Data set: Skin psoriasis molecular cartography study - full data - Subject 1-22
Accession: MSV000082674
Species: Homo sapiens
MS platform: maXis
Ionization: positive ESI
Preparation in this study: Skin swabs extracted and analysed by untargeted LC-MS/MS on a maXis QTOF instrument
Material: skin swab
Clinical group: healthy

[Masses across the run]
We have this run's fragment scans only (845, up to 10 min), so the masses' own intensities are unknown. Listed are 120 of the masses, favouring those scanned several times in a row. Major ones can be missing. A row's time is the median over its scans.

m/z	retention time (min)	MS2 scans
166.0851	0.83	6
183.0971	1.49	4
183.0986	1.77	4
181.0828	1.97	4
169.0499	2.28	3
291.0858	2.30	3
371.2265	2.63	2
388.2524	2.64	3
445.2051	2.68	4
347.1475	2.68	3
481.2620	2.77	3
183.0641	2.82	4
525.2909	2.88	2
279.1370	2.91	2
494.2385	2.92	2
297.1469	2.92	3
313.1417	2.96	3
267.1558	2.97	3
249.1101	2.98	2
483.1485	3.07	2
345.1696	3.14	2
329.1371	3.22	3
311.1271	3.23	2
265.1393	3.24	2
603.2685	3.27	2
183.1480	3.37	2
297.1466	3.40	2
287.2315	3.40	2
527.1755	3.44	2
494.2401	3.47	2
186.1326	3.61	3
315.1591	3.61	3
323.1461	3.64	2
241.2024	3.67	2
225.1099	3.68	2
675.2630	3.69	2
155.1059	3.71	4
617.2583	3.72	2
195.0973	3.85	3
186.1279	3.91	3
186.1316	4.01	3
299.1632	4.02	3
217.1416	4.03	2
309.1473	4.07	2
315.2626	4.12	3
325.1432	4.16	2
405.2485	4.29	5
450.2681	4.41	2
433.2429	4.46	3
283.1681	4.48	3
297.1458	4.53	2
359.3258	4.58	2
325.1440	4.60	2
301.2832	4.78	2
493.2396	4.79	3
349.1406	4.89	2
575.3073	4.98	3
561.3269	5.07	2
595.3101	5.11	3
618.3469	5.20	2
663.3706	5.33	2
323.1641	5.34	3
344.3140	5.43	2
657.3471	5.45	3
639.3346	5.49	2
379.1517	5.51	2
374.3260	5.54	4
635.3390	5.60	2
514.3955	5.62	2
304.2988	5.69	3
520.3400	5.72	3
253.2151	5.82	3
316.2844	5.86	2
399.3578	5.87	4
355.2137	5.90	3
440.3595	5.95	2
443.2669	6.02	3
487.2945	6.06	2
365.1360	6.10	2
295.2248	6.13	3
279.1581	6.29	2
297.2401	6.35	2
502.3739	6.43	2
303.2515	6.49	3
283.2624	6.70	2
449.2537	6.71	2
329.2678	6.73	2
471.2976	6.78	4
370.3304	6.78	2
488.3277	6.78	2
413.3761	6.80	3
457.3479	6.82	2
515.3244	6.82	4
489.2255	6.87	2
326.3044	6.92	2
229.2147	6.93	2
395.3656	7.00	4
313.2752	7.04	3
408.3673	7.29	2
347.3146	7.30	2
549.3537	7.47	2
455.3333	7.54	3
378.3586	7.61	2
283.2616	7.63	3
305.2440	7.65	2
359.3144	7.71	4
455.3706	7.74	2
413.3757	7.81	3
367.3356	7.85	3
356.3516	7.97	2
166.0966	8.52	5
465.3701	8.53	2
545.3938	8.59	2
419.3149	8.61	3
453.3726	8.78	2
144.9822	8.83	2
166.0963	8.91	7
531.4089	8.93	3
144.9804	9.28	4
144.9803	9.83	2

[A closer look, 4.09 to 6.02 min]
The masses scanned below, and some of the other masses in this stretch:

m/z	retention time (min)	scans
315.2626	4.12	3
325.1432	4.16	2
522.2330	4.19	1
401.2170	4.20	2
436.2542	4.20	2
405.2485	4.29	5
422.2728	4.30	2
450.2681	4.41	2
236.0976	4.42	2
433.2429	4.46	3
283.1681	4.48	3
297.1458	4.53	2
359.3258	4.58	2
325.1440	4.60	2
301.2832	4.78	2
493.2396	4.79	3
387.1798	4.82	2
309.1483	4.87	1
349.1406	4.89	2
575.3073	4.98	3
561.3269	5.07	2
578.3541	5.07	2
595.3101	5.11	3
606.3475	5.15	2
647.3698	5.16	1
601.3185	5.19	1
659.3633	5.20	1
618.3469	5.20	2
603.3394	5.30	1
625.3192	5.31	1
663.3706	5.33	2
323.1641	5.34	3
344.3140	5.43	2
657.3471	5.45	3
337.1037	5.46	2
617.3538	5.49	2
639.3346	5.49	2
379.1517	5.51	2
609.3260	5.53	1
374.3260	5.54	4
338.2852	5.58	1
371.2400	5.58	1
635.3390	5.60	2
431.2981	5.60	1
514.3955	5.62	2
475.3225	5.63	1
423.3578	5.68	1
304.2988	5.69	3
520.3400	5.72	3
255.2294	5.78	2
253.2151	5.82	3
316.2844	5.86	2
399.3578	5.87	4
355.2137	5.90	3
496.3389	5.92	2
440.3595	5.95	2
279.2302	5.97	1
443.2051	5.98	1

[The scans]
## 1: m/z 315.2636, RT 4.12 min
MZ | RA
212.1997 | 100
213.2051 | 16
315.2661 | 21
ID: Best ion formula, uncertain: C17H35N2O3+. A better scan would help confirm this.
Annotated peaks:
  212.1997 C13H26NO+
  315.2661 C17H35N2O3+ precursor

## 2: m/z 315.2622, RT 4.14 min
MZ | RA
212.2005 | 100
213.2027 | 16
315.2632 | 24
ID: Best ion formula, uncertain: C17H35N2O3+. A better scan would help confirm this.
Annotated peaks:
  212.2005 C13H26NO+
  315.2632 C17H35N2O3+ precursor

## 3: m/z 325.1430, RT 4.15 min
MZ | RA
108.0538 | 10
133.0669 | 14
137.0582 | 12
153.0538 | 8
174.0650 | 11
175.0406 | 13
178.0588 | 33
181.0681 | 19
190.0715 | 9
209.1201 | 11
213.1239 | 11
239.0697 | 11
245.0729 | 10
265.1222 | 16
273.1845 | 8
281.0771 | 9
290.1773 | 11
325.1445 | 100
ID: Best ion formula, uncertain: C20H21O4+. A better scan would help confirm this.

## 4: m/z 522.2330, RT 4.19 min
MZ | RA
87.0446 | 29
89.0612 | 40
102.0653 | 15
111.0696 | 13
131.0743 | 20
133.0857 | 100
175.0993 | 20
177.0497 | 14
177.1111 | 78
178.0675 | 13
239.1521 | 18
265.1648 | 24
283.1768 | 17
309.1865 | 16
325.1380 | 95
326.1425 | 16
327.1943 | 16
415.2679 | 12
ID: Low-mass fragments fit 102.0653 C3H8N3O+, 87.0446 C4H7O2+.

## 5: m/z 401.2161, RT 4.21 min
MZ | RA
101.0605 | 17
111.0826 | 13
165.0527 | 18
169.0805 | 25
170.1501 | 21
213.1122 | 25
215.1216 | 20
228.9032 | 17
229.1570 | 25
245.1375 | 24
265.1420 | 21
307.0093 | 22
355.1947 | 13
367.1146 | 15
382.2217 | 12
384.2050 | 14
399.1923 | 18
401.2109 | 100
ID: Low-mass fragments fit 101.0605 C5H9O2+.

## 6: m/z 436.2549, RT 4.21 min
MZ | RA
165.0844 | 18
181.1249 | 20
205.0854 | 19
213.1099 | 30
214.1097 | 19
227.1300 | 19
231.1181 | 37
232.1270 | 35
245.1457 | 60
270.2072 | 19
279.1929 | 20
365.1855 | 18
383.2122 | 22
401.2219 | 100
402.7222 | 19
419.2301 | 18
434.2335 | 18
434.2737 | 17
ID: The ion is C20H38NO9+. A better scan would help confirm this.

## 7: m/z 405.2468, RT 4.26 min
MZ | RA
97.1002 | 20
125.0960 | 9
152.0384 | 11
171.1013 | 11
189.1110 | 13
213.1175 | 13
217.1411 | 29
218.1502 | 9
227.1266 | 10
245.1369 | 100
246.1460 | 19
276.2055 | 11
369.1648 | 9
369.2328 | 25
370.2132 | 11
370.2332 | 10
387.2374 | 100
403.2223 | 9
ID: Best ion formula, uncertain: C20H37O8+.
Annotated peaks:
  97.1002 C7H13+
  125.0960 C8H13O+
  171.1013 C9H15O3+
  189.1110 C9H17O4+
  227.1266 C12H19O4+
  245.1369 C12H21O5+
  387.2374 C20H35O7+ (loss of H2O)

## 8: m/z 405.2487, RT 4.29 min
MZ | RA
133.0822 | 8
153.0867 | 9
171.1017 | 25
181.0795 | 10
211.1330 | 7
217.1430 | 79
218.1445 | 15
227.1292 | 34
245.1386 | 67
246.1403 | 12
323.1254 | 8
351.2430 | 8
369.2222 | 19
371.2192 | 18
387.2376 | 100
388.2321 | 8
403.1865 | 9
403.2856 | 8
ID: Best ion formula, uncertain: C20H37O8+.
Annotated peaks:
  171.1017 C9H15O3+
  211.1330 C12H19O3+
  217.1430 C11H21O4+
  227.1292 C12H19O4+
  245.1386 C12H21O5+
  387.2376 C20H35O7+ (loss of H2O)

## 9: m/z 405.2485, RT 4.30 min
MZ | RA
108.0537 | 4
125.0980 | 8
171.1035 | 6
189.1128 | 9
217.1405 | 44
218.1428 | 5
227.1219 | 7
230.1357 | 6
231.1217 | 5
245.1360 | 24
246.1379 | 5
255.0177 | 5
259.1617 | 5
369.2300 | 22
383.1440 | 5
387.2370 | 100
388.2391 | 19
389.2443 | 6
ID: The ion is C20H37O8+. A better scan would help confirm this.

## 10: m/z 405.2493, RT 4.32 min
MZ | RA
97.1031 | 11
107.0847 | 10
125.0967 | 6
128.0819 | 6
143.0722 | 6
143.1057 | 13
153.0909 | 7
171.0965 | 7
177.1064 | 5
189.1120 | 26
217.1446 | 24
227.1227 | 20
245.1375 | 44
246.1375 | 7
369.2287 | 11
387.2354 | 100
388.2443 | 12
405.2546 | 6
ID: Best ion formula, uncertain: C20H37O8+.
Annotated peaks:
  107.0847 C8H11+
  125.0967 C8H13O+
  143.1057 C8H15O2+
  153.0909 C9H13O2+
  189.1120 C9H17O4+
  217.1446 C11H21O4+
  245.1375 C12H21O5+
  369.2287 C20H33O6+ (loss of 2 H2O)
  387.2354 C20H35O7+ (loss of H2O)

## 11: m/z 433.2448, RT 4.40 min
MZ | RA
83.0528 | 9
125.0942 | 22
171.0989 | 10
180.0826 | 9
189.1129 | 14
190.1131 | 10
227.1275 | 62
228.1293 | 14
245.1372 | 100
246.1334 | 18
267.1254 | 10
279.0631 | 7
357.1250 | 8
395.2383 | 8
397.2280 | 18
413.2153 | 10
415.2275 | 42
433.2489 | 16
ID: Best ion formula, uncertain: C21H37O9+.
Annotated peaks:
  189.1129 C9H17O4+
  227.1275 C12H19O4+
  245.1372 C12H21O5+

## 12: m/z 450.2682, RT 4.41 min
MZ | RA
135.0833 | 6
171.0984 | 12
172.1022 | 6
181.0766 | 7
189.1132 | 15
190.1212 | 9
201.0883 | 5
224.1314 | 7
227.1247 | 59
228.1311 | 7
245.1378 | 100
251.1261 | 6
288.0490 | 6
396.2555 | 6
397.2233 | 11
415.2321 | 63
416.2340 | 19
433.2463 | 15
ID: Best ion formula, uncertain: C21H40NO9+.
Annotated peaks:
  189.1132 C9H17O4+
  190.1212 C12H16NO+
  245.1378 C12H21O5+
  397.2233 C21H33O7+ (loss of 2 H2O + NH3)
  415.2321 C21H35O8+ (loss of H2O + NH3)

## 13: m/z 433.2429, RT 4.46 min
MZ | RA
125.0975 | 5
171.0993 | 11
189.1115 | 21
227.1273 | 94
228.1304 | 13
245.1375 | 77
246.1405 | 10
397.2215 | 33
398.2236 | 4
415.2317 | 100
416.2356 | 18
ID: Best ion formula, uncertain: C21H37O9+.
Annotated peaks:
  189.1115 C9H17O4+
  227.1273 C12H19O4+
  245.1375 C12H21O5+
  397.2215 C21H33O7+ (loss of 2 H2O)
  415.2317 C21H35O8+ (loss of H2O)

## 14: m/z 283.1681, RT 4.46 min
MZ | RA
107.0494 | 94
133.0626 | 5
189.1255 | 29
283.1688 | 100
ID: The ion is C19H23O2+. A better scan would help confirm this.
Annotated peaks:
  107.0494 C7H7O+
  283.1688 C19H23O2+ precursor
Structure candidates for C19H22O2 [M+H]+, most likely first:
  14% 1-(4-hydroxyphenyl)-7-phenylheptan-3-one, O=C(CCCCc1ccccc1)CCc1ccc(O)cc1
  86% not listed

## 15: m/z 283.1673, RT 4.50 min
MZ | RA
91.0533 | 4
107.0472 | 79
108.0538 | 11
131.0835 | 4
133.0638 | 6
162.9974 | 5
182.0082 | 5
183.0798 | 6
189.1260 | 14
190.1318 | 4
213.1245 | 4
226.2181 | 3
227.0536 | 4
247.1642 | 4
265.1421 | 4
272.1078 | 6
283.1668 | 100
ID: The ion is C19H23O2+. A better scan would help confirm this.

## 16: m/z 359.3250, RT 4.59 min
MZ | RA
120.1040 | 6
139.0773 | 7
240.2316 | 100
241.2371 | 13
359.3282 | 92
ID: Tentatively CCCCCCCCCCCC(=O)NCCC[N+](C)(C)CC(O)CO or a related isomer (C20H43N2O3, [M]+). A better scan would help confirm this.
Annotated peaks:
  240.2316 C15H30NO+
  359.3282 C20H43N2O3+ precursor

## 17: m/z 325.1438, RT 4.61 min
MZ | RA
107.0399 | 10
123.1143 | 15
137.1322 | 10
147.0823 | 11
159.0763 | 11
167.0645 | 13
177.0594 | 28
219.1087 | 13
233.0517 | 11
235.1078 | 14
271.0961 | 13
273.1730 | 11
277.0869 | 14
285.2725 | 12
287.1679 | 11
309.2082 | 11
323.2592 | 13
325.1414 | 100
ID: Best ion formula, uncertain: C20H21O4+. A better scan would help confirm this. Much of the strong signal is not assigned to this ion.

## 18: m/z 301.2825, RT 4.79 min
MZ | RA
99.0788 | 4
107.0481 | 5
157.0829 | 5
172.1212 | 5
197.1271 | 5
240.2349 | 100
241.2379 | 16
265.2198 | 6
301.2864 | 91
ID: The ion is C17H37N2O2+. A better scan would help confirm this.

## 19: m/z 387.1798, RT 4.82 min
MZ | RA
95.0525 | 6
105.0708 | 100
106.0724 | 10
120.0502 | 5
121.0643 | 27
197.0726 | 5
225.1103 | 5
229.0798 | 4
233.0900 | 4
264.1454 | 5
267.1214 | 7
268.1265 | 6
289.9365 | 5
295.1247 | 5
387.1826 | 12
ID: Likely formula C22H26O6 ([M+H]+, ion C22H27O6+). A better scan would help confirm this.
Annotated peaks:
  105.0708 C8H9+
  121.0643 C8H9O+
  225.1103 C12H17O4+
  267.1214 C14H19O5+
  387.1826 C22H27O6+ precursor
Structure candidates for C22H26O6 [M+H]+, most likely first:
  42% Cc1ccc(C2OC3COC(c4ccc(C)cc4)OC3C(C(O)CO)O2)cc1
  6% Cc1ccccc1C1OC2COC(c3ccccc3C)OC2C(C(O)CO)O1
  3% Cc1ccc(C2OCC(C3OC(c4ccc(C)cc4)OC3C(O)CO)O2)cc1
  3% Cc1ccc(C2OCC(C(O)C(O)C3COC(c4ccc(C)cc4)O3)O2)cc1
  46% not listed

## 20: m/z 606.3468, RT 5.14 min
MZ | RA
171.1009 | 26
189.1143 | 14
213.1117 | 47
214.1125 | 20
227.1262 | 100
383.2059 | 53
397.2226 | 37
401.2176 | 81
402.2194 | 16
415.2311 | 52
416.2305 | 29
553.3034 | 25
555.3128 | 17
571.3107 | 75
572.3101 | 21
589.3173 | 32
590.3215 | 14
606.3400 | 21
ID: The ion is C29H52NO12+. Likely class: Glycerolipids.
Annotated peaks:
  171.1009 C9H15O3+
  189.1143 C12H15NO+•
  213.1117 C11H17O4+
  227.1262 C12H19O4+
  383.2059 C20H31O7+
  397.2226 C21H33O7+
  401.2176 C20H33O8+
  415.2311 C21H35O8+
  416.2305 C20H34NO8+
  553.3034 C29H45O10+ (loss of 2 H2O + NH3)
  571.3107 C29H47O11+ (loss of H2O + NH3)
  572.3101 C28H46NO11+
  589.3173 C29H49O12+ (loss of NH3)

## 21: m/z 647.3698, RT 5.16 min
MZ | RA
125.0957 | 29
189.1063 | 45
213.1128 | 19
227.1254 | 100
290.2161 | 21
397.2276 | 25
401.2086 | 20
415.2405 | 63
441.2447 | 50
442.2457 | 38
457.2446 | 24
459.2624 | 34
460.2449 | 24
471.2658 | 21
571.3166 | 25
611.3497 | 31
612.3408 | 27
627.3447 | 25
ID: Best ion formula, uncertain: C31H55N2O12+. This ion alone may not settle the call.
Annotated peaks:
  125.0957 C8H13O+
  213.1128 C11H17O4+
  442.2457 C22H36NO8+
  457.2446 C23H37O9+
  611.3497 C31H51N2O10+ (loss of 2 H2O)
  612.3408 C31H50NO11+ (loss of H2O + NH3)

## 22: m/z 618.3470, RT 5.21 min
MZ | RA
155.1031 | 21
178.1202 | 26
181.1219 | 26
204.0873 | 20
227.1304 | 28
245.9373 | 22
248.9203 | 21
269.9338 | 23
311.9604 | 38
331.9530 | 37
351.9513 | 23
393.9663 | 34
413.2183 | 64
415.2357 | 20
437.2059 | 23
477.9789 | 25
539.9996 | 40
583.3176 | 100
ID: Best ion formula, uncertain: C30H52NO12+. This ion alone may not settle the call.

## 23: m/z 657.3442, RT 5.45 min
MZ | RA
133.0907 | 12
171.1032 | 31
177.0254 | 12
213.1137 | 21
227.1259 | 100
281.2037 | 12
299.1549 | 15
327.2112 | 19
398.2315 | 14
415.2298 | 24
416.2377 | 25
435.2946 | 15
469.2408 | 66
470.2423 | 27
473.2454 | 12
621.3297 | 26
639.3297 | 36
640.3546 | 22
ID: C40H48F2N2O2P+ fits the precursor's mass; [M+H]+ of C40H47F2N2O2P. Structure not assigned.

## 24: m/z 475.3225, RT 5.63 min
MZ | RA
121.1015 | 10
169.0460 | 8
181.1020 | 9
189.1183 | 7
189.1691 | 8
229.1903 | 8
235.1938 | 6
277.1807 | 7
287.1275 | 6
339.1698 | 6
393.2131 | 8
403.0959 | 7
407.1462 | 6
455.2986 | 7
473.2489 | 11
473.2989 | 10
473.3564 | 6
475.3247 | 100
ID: Best ion formula, uncertain: C23H48NaO8+. This ion alone may not settle the call.

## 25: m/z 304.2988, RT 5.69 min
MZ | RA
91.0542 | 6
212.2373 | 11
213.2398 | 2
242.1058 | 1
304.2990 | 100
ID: [M]+ of C21H38N: Benzododecinium, CCCCCCCCCCCC[N+](C)(C)Cc1ccccc1, or an isomer much like it. Likely class: Benzene and substituted derivatives.
Annotated peaks:
  91.0542 C7H7+
  212.2373 C14H30N+ (loss of C7H8)
  304.2990 C21H38N+ precursor

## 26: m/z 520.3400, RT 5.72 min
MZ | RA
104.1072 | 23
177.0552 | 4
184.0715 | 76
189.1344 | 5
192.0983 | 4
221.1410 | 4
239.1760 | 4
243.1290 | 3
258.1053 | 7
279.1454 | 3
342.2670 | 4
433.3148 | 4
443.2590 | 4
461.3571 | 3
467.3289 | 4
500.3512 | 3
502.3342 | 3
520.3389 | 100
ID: LPC 18:2, C26H50NO7P, [M+H]+; lysophosphatidylcholine by its class-specific fragments.
Annotated peaks:
  104.1072 C5H14NO+
  177.0552 C10H9O3+
  239.1760 C11H28O3P+
  520.3389 C26H51NO7P+ precursor

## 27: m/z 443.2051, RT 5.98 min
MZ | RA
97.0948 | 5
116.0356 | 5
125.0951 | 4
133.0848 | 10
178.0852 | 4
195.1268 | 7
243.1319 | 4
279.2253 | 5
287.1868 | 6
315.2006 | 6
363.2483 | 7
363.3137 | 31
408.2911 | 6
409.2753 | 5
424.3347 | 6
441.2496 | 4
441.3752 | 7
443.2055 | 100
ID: Losses from the precursor: SO3 to 363.2483.

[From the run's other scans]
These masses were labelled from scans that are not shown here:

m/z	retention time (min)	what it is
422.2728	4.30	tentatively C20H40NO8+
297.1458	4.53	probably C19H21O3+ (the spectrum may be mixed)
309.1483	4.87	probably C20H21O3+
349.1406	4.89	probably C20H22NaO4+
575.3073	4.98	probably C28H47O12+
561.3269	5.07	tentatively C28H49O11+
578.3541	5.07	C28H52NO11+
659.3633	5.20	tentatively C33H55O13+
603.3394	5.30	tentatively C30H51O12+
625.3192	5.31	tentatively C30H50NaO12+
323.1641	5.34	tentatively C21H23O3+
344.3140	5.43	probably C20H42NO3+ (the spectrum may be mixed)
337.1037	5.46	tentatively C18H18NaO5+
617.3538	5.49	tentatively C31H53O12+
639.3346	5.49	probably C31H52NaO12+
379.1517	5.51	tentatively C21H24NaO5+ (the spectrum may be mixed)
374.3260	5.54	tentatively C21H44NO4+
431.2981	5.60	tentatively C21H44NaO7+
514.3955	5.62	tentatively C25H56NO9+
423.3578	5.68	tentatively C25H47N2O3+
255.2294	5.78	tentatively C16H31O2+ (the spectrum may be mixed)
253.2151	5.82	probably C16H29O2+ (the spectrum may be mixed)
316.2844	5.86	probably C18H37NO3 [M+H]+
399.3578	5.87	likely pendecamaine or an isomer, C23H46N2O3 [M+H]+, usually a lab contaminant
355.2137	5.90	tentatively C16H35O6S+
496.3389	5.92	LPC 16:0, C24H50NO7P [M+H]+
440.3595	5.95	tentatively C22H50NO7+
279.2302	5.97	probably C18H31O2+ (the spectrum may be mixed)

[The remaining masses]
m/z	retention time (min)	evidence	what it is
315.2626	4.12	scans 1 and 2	tentatively C17H35N2O3+
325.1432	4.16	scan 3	tentatively C20H21O4+
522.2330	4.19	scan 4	no label
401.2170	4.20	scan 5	no label
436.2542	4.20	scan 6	probably C20H38NO9+
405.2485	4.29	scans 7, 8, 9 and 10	tentatively C20H37O8+
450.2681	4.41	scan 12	tentatively C21H40NO9+
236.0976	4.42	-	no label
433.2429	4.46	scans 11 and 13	tentatively C21H37O9+
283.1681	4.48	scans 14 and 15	probably C19H23O2+
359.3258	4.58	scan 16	tentatively CCCCCCCCCCCC(=O)NCCC[N+](C)(C)CC(O)CO or an isomer, C20H43N2O3 [M]+, usually a lab contaminant
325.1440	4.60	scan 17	tentatively C20H21O4+ (the spectrum may be mixed)
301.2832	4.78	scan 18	probably C17H37N2O2+
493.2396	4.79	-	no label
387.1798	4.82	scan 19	probably C22H26O6 [M+H]+
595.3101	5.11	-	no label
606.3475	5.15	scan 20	C29H52NO12+
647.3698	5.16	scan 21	tentatively C31H55N2O12+
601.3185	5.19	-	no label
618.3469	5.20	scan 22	tentatively C30H52NO12+
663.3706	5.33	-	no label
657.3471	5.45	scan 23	probably C40H47F2N2O2P [M+H]+
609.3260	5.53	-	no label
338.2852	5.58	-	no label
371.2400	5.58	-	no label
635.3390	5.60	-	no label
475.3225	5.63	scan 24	tentatively C23H48NaO8+
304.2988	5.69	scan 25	Benzododecinium or an isomer, C21H38N [M]+, usually a lab contaminant
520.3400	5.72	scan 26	LPC 18:2, C26H50NO7P [M+H]+
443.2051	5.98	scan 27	no label